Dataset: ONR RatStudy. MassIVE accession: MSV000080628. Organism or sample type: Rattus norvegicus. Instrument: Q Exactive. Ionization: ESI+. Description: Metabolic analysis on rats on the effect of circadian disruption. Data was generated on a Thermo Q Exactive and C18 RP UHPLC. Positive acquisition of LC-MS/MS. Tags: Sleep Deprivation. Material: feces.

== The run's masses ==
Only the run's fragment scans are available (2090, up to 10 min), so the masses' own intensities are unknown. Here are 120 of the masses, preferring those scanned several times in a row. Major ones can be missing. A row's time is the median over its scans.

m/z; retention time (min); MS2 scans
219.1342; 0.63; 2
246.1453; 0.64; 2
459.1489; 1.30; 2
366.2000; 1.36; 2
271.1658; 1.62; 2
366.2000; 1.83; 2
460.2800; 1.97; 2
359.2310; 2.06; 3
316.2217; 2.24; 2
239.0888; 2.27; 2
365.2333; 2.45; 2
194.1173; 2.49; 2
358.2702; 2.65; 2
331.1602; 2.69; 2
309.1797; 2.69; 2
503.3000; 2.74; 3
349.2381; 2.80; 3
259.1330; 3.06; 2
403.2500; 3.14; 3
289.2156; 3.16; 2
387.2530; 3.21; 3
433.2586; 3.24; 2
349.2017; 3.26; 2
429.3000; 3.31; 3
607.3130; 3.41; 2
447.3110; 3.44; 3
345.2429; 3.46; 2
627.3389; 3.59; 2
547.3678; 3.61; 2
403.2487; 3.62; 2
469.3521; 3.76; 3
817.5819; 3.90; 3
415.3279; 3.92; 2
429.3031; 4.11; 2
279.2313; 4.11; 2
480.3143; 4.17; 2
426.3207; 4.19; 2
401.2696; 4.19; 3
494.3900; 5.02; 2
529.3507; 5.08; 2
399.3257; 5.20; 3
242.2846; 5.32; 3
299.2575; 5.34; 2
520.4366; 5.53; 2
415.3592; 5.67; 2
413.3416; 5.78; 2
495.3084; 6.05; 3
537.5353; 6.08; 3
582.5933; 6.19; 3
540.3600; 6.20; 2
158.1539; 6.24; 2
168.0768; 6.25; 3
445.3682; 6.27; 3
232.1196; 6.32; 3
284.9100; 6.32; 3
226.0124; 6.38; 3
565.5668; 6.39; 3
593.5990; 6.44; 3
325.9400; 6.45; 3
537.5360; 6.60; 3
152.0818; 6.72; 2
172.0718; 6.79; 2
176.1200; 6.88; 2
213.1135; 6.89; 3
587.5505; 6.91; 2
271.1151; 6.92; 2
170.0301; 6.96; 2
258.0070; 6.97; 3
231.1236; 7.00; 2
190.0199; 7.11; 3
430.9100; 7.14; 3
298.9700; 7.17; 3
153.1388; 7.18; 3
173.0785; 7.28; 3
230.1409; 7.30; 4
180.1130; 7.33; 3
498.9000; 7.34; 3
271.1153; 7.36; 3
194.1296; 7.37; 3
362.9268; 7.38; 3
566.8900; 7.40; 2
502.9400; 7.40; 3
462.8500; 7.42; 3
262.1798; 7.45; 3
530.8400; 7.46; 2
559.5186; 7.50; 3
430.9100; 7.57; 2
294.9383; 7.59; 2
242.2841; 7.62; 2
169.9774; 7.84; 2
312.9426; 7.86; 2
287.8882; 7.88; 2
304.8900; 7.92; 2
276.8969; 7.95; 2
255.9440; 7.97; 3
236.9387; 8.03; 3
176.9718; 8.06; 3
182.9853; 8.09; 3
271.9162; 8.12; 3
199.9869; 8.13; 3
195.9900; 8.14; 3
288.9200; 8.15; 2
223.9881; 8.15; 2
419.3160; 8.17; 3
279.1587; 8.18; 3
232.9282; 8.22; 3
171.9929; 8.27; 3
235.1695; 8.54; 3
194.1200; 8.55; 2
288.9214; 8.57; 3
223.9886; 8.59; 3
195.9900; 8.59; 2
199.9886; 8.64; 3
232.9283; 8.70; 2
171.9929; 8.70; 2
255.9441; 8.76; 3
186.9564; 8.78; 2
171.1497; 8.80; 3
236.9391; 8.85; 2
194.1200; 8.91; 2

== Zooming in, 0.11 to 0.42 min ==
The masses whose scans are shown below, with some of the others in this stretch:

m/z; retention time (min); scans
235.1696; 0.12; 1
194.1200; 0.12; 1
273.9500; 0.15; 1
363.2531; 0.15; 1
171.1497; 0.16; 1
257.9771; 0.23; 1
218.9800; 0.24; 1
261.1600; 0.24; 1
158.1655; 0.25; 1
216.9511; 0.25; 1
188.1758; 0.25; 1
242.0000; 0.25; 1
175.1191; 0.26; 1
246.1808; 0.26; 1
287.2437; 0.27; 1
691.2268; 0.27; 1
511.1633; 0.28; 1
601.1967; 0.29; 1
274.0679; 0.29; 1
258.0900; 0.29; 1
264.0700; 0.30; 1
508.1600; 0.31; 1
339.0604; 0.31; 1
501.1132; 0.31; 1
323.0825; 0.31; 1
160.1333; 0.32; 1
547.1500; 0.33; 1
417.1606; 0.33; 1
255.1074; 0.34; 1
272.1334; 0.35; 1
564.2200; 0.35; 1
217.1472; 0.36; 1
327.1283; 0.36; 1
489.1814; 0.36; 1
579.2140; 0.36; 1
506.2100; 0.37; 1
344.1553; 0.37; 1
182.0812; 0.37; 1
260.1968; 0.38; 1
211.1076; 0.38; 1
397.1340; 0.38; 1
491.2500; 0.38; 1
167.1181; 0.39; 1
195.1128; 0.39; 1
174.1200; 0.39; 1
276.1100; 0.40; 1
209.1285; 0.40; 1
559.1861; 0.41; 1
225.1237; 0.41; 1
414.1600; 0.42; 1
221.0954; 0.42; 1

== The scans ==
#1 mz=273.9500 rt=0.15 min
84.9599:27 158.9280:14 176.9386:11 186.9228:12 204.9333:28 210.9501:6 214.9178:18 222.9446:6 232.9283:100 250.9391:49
Reads as inorganic or metal-containing ion.

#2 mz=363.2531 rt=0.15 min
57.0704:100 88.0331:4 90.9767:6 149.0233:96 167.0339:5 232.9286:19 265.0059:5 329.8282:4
[M+H]+ of C22H34O4; a weak lead is Diheptyl phthalate, CCCCCCCOC(=O)c1ccccc1C(=O)OCCCCCCC or something close to it. Class: Benzene and substituted derivatives.
Assigned peaks:
- 57.0704 C4H9+
- 149.0233 C8H5O3+
- 167.0339 C8H7O4+

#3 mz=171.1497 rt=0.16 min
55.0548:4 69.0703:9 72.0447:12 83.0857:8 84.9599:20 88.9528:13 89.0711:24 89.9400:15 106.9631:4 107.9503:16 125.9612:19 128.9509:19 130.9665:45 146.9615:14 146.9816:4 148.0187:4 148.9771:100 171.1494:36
Ion formula probably C9H19N2O+. Some main peaks are unassigned, so the spectrum may be mixed.

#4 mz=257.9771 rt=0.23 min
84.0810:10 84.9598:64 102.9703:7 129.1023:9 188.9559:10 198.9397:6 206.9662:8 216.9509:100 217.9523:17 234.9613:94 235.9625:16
Reads as inorganic or metal-containing ion.

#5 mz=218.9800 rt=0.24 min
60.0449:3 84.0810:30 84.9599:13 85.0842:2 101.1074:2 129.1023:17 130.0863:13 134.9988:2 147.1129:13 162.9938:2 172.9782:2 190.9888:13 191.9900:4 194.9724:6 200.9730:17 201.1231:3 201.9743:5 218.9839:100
Reads as inorganic or metal-containing ion. This scan alone may not settle the call.

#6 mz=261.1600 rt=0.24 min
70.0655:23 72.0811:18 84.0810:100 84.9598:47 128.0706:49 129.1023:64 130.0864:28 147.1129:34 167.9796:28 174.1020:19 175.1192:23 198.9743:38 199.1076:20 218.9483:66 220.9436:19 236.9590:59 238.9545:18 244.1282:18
Small ions: 130.0864 C6H12NO2+, 84.0810 C5H10N+, 72.0811 C4H10N+, 70.0655 C4H8N+. Often a marker: 84.0810 (lysine or pipecolate immonium), 70.0655 (proline immonium); isomers are possible.

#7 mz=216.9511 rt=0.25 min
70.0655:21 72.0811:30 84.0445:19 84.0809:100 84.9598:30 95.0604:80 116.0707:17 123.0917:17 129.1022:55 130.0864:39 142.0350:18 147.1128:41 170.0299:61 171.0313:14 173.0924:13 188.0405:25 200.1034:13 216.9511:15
Not annotated.

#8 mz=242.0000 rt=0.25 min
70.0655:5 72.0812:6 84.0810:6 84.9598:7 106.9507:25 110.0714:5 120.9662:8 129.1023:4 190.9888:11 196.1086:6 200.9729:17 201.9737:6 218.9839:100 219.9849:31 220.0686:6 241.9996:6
Reads as inorganic or metal-containing ion. This scan alone may not settle the call.

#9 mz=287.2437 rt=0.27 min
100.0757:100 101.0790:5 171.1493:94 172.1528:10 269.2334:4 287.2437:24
[M+H]+ of C14H30N4O2, probably N1,N12-Diacetylspermine, CC(=O)NCCCNCCCCNCCCNC(C)=O. Class: Carboximidic acids and derivatives.
Assigned peaks:
- 100.0757 C5H10NO+ (piece *CCCNC(C)=O)
- 171.1493 C9H19N2O+ (piece *CCCCNCCCNC(C)=O)
- 269.2334 C14H29N4O+ (H2O lost)
- 287.2437 C14H31N4O2+ precursor
Chance of each structure for C14H30N4O2 [M+H]+:
- N1,N12-Diacetylspermine, CC(=O)NCCCNCCCCNCCCNC(C)=O: 73%
- other: 27%

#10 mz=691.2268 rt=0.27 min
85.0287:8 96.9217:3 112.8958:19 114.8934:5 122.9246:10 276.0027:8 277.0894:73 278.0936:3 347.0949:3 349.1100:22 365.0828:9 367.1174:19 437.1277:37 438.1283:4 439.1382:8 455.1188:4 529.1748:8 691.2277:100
Ion C24H44NaO21+, likely [M+Na]+ of C24H44O21; structure open.
Assigned peaks:
- 85.0287 C4H5O2+
- 277.0894 C9H18NaO8+
- 347.0949 C12H20NaO10+
- 349.1100 C12H22NaO10+
- 437.1277 C15H26NaO13+
- 529.1748 C18H34NaO16+
- 691.2277 C24H44NaO21+ precursor
Chance of each structure for C24H44O21 [M+Na]+:
- OCC(O)C(O)C(OC1(CO)OC(COC2OC(CO)C(O)C(O)C2O)C(O)C1O)C(O)COC1OC(CO)C(O)C(O)C1O: 5%
- OCC(O)C(OC1(CO)OC(COC2OC(CO)C(O)C(O)C2O)C(O)C1O)C(O)C(O)COC1OC(CO)C(O)C(O)C1O: 4%
- OCC(O)C(O)C(O)C(O)COC1OC(C(CO)OC2OC(C(CO)OC3OC(C(O)CO)C(O)C3O)C(O)C2O)C(O)C1O: 4%
- other: 87%

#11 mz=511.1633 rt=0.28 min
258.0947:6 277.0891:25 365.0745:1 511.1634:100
Ion formula probably C18H32NaO15+.
Assigned peaks:
- 277.0891 C9H18NaO8+
- 511.1634 C18H32NaO15+ precursor

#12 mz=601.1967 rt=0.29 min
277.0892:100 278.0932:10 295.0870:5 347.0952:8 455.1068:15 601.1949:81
Ion C21H38NaO18+, likely [M+Na]+ of C21H38O18; structure open. Class: Glycerolipids.
Assigned peaks:
- 277.0892 C9H18NaO8+
- 347.0952 C12H20NaO10+
- 601.1949 C21H38NaO18+ precursor

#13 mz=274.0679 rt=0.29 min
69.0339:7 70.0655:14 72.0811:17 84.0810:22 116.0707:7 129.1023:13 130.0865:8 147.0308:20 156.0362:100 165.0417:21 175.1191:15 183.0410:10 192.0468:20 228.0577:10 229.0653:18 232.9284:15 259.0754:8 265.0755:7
Small ions: 130.0865 C6H12NO2+, 116.0707 C5H10NO2+, 84.0810 C5H10N+, 72.0811 C4H10N+, 70.0655 C4H8N+, 69.0339 C4H5O+. Often a marker: 84.0810 (lysine or pipecolate immonium); isomers are possible.

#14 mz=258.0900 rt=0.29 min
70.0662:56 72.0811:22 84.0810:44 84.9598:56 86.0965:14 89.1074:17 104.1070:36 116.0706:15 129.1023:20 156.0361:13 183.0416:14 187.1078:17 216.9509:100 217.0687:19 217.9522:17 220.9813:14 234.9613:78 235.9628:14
Small ions: 116.0706 C5H10NO2+, 104.1070 C5H14NO+, 89.1074 C4H13N2+, 86.0965 C5H12N+, 84.0810 C5H10N+, 72.0811 C4H10N+. Often a marker: 104.1070 (choline), 84.0810 (lysine or pipecolate immonium); isomers are possible.

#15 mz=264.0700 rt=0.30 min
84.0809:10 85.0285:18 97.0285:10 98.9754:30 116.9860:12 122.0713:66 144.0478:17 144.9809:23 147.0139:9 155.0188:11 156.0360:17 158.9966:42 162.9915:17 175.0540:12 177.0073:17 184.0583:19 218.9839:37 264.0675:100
Small ions: 85.0285 C4H5O2+, 84.0809 C5H10N+.

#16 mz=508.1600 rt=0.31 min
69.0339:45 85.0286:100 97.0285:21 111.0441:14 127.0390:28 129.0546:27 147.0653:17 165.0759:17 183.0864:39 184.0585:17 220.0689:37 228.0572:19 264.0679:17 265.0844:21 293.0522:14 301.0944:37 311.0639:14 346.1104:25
Small ions: 85.0286 C4H5O2+, 69.0339 C4H5O+. Tentative formulas, best first: C19H30N3O11S+, score 0.13.

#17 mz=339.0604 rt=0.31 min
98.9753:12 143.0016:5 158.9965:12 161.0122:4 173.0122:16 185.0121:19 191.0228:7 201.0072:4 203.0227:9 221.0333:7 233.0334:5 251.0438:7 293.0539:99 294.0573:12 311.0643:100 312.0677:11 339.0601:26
Reads as metal adduct ion.

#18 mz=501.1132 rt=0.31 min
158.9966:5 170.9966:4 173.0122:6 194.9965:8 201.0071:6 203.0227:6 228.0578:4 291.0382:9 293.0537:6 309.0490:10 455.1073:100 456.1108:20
Reads as metal adduct ion.

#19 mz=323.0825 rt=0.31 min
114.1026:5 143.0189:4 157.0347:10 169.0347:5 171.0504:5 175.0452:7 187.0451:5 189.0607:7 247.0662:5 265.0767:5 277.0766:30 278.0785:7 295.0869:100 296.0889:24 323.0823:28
Losses from the precursor: CO to 295.0869, CH2O2 to 277.0766.

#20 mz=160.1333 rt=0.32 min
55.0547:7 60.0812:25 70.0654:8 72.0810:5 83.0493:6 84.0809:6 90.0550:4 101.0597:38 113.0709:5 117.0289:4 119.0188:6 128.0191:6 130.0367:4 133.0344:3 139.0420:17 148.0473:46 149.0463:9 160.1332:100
Composition C8H18NO2+; not identified further. This scan alone may not settle the call.
Assigned peaks:
- 55.0547 C4H7+
- 60.0812 C3H10N+
- 70.0654 C4H8N+ (C4H10O2 lost)
- 72.0810 C4H10N+ (C4H8O2 lost)
- 83.0493 C5H7O+
- 84.0809 C5H10N+ (C3H8O2 lost)
- 90.0550 C3H8NO2+ (C5H10 lost)
- 101.0597 C5H9O2+ (C3H9N lost)
- 160.1332 C8H18NO2+ precursor

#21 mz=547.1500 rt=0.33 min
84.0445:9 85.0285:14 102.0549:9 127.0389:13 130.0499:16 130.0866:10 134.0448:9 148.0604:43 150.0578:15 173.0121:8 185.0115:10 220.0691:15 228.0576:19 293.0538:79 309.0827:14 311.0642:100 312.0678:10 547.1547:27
Small ions: 130.0866 C6H12NO2+, 130.0499 C5H8NO3+, 102.0549 C4H8NO2+, 85.0285 C4H5O2+, 84.0445 C4H6NO+.

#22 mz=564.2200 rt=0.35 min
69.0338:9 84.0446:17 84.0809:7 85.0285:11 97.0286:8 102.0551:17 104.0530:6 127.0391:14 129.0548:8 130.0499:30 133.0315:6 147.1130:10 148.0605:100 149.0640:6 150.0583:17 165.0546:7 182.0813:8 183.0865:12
Small ions: 147.1130 C6H15N2O2+, 130.0499 C5H8NO3+, 129.0548 C6H9O3+, 102.0551 C4H8NO2+, 97.0286 C5H5O2+, 85.0285 C4H5O2+, 84.0809 C5H10N+, 84.0446 C4H6NO+, 69.0338 C4H5O+. Often a marker: 84.0446 (glutamate or glutamine fragment); isomers are possible.

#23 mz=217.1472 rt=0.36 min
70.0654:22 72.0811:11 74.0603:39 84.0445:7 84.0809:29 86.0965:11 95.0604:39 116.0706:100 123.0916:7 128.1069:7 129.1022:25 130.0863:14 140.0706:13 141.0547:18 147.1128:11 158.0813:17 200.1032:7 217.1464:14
Small ions: 86.0965 C5H12N+, 84.0809 C5H10N+, 72.0811 C4H10N+, 70.0654 C4H8N+. Often a marker: 84.0809 (lysine or pipecolate immonium), 70.0654 (proline immonium); isomers are possible.

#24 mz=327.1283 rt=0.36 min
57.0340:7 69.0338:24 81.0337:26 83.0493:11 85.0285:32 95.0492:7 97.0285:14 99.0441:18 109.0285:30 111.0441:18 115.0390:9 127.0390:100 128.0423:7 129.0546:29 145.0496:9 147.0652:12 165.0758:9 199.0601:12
Composition C12H23O10+; not identified further.
Assigned peaks:
- 57.0340 C3H5O+
- 69.0338 C4H5O+
- 81.0337 C5H5O+
- 83.0493 C5H7O+
- 85.0285 C4H5O2+
- 95.0492 C6H7O+
- 97.0285 C5H5O2+
- 99.0441 C5H7O2+
- 109.0285 C6H5O2+
- 111.0441 C6H7O2+
- 115.0390 C5H7O3+
- 127.0390 C6H7O3+
- 129.0546 C6H9O3+
- 145.0496 C6H9O4+
- 147.0652 C6H11O4+
- 165.0758 C6H13O5+
- 199.0601 C9H11O5+
Chance of each structure for C12H24O11 [M+H-H2O]+:
- maltitol, OCC(O)C(O)C(OC1OC(CO)C(O)C(O)C1O)C(O)CO: 28%
- alpha-Galf-(1->2)-Gal-OH, OCC(O)C(O)C(O)C(CO)OC1OC(C(O)CO)C(O)C1O: 3%
- other: 69%

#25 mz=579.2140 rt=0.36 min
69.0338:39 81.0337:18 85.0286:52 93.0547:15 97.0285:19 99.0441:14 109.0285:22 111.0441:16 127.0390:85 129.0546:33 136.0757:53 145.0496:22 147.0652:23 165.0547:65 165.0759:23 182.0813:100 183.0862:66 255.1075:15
Appears at about the same time as scan 12, and together they fit one molecule, C21H38O18, as [M+Na]+ there and [M+H]+ here. That would make the ion C21H39O18+.
Assigned peaks:
- 69.0338 C4H5O+
- 81.0337 C5H5O+
- 85.0286 C4H5O2+
- 93.0547 C3H9O3+
- 97.0285 C5H5O2+
- 99.0441 C5H7O2+
- 109.0285 C6H5O2+
- 111.0441 C6H7O2+
- 127.0390 C6H7O3+
- 129.0546 C6H9O3+
- 145.0496 C6H9O4+
- 147.0652 C6H11O4+
- 165.0547 C9H9O3+
- 165.0759 C6H13O5+
- 183.0862 C6H15O6+
- 255.1075 C9H19O8+

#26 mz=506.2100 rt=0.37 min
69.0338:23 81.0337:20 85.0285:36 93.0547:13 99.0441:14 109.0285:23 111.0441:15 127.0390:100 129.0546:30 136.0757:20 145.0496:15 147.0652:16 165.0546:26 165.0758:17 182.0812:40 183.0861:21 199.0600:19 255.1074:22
Ion formula probably C18H36NO15+.
Assigned peaks:
- 69.0338 C4H5O+
- 81.0337 C5H5O+
- 85.0285 C4H5O2+
- 93.0547 C3H9O3+
- 99.0441 C5H7O2+
- 109.0285 C6H5O2+
- 111.0441 C6H7O2+
- 127.0390 C6H7O3+
- 129.0546 C6H9O3+
- 145.0496 C6H9O4+
- 147.0652 C6H11O4+
- 165.0546 C9H9O3+
- 165.0758 C6H13O5+
- 182.0812 C9H12NO3+
- 183.0861 C6H15O6+
- 199.0600 C9H11O5+
- 255.1074 C9H19O8+

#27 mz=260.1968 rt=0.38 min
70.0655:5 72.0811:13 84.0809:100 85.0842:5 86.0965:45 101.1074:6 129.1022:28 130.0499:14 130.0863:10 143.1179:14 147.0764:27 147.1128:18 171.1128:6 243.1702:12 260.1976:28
Ion C12H26N3O3+, likely [M+H]+ of C12H25N3O3; structure open.
Assigned peaks:
- 70.0655 C4H8N+
- 72.0811 C4H10N+
- 84.0809 C5H10N+
- 86.0965 C5H12N+
- 101.1074 C5H13N2+
- 129.1022 C6H13N2O+
- 130.0499 C5H8NO3+
- 130.0863 C6H12NO2+
- 143.1179 C7H15N2O+
- 147.0764 C5H11N2O3+
- 147.1128 C6H15N2O2+
- 171.1128 C8H15N2O2+ (C4H11NO lost)
- 243.1702 C12H23N2O3+ (NH3 lost)
- 260.1976 C12H26N3O3+ precursor
Chance of each structure for C12H25N3O3 [M+H]+:
- Lysyl-Isoleucine, CCC(C)C(NC(=O)C(N)CCCCN)C(=O)O: 9%
- isoleucyl-lysine, CCC(C)C(N)C(=O)NC(CCCCN)C(=O)O: 5%
- H-Lys-Leu-OH, CC(C)CC(NC(=O)C(N)CCCCN)C(=O)O: 5%
- 6-amino-2-(2-aminohexanoylamino)hexanoic acid, CCCCC(N)C(=O)NC(CCCCN)C(=O)O: 3%
- other: 78%

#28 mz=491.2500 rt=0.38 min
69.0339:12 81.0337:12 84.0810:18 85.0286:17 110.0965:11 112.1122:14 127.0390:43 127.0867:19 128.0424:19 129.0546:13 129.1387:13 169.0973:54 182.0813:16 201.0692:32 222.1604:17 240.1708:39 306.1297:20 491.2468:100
Small ions: 129.1387 C7H17N2+, 112.1122 C7H14N+, 110.0965 C7H12N+, 85.0286 C4H5O2+, 84.0810 C5H10N+, 81.0337 C5H5O+, 69.0339 C4H5O+. Often a marker: 84.0810 (lysine or pipecolate immonium); isomers are possible. Tentative formulas, best first: C24H35N4O7+, score 0.09.

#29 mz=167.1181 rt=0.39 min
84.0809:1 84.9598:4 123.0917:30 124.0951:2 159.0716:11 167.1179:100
Ion formula probably C9H15N2O+.
Assigned peaks:
- 84.0809 C5H10N+ (C4H5NO lost)
- 123.0917 C7H11N2+ (C2H4O lost)
- 167.1179 C9H15N2O+ precursor

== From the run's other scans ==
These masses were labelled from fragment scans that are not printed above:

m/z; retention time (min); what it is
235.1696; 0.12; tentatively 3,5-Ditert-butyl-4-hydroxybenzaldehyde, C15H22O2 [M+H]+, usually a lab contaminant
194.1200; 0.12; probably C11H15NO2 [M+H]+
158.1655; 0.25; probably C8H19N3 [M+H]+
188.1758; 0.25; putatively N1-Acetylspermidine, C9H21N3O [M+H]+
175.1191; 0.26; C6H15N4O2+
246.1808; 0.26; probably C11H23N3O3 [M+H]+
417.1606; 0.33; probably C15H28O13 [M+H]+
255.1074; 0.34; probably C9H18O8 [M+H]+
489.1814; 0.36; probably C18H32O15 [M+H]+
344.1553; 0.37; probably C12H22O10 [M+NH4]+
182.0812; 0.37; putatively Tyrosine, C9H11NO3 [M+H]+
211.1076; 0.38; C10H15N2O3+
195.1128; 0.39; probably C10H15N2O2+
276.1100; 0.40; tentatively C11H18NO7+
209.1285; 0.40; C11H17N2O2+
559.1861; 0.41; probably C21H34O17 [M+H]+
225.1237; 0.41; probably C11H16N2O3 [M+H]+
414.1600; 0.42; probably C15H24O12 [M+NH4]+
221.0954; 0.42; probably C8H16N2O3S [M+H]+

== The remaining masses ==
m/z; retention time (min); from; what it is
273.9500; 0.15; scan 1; probably an inorganic or metal-containing ion
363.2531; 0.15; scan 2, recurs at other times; tentatively Diheptyl phthalate or an isomer, C22H34O4 [M+H]+, usually a lab contaminant (perhaps background, or a peak's tail)
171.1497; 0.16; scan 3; tentatively C9H19N2O+ (the spectrum may be mixed)
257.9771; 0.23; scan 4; probably an inorganic or metal-containing ion
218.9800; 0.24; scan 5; probably an inorganic or metal-containing ion
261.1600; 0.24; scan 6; unknown
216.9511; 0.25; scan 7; unknown
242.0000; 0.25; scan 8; probably an inorganic or metal-containing ion
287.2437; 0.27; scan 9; likely N1,N12-Diacetylspermine, C14H30N4O2 [M+H]+
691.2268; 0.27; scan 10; probably C24H44O21 [M+Na]+
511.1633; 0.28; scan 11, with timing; probably [M+Na]+ of the molecule that gives 489.1814 (C18H32O15)
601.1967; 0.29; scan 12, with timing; probably [M+Na]+ of the molecule that gives 579.2140 (C21H38O18)
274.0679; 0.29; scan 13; unknown
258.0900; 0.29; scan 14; unknown
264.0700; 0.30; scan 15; unknown
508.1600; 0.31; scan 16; unknown
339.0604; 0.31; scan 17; probably a metal adduct ion
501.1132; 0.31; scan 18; probably a metal adduct ion
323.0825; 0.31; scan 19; unknown
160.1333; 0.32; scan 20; probably C8H18NO2+
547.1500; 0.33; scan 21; unknown
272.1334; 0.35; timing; probably [M+NH4]+ of the molecule that gives 255.1074 (C9H18O8)
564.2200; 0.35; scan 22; unknown
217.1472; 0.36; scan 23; unknown
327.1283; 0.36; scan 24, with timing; probably [M+H]+ of the molecule that gives 344.1553 (C12H22O10)
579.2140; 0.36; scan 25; probably C21H38O18 [M+H]+
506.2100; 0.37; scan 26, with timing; probably [M+NH4]+ of the molecule that gives 489.1814 (C18H32O15)
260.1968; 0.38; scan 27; probably C12H25N3O3 [M+H]+
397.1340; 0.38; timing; probably [M+H]+ of the molecule that gives 414.1600 (C15H24O12)
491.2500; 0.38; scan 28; unknown
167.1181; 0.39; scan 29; tentatively C9H15N2O+
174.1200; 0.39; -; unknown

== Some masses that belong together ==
- At 0.34 min, 2 masses probably come from one molecule, C9H18O8: 255.1074 [M+H]+ and 272.1334 [M+NH4]+.
- At 0.36 min, 3 masses probably come from one molecule, C18H32O15: 489.1814 [M+H]+, 511.1633 [M+Na]+ and 506.2100 [M+NH4]+.
- At 0.36 min, 2 masses probably come from one molecule, C21H38O18: 579.2140 [M+H]+ and 601.1967 [M+Na]+.
- At 0.37 min, 2 masses probably come from one molecule, C12H22O10: 344.1553 [M+NH4]+ and 327.1283 [M+H]+.
- At 0.42 min, 2 masses probably come from one molecule, C15H24O12: 414.1600 [M+NH4]+ and 397.1340 [M+H]+.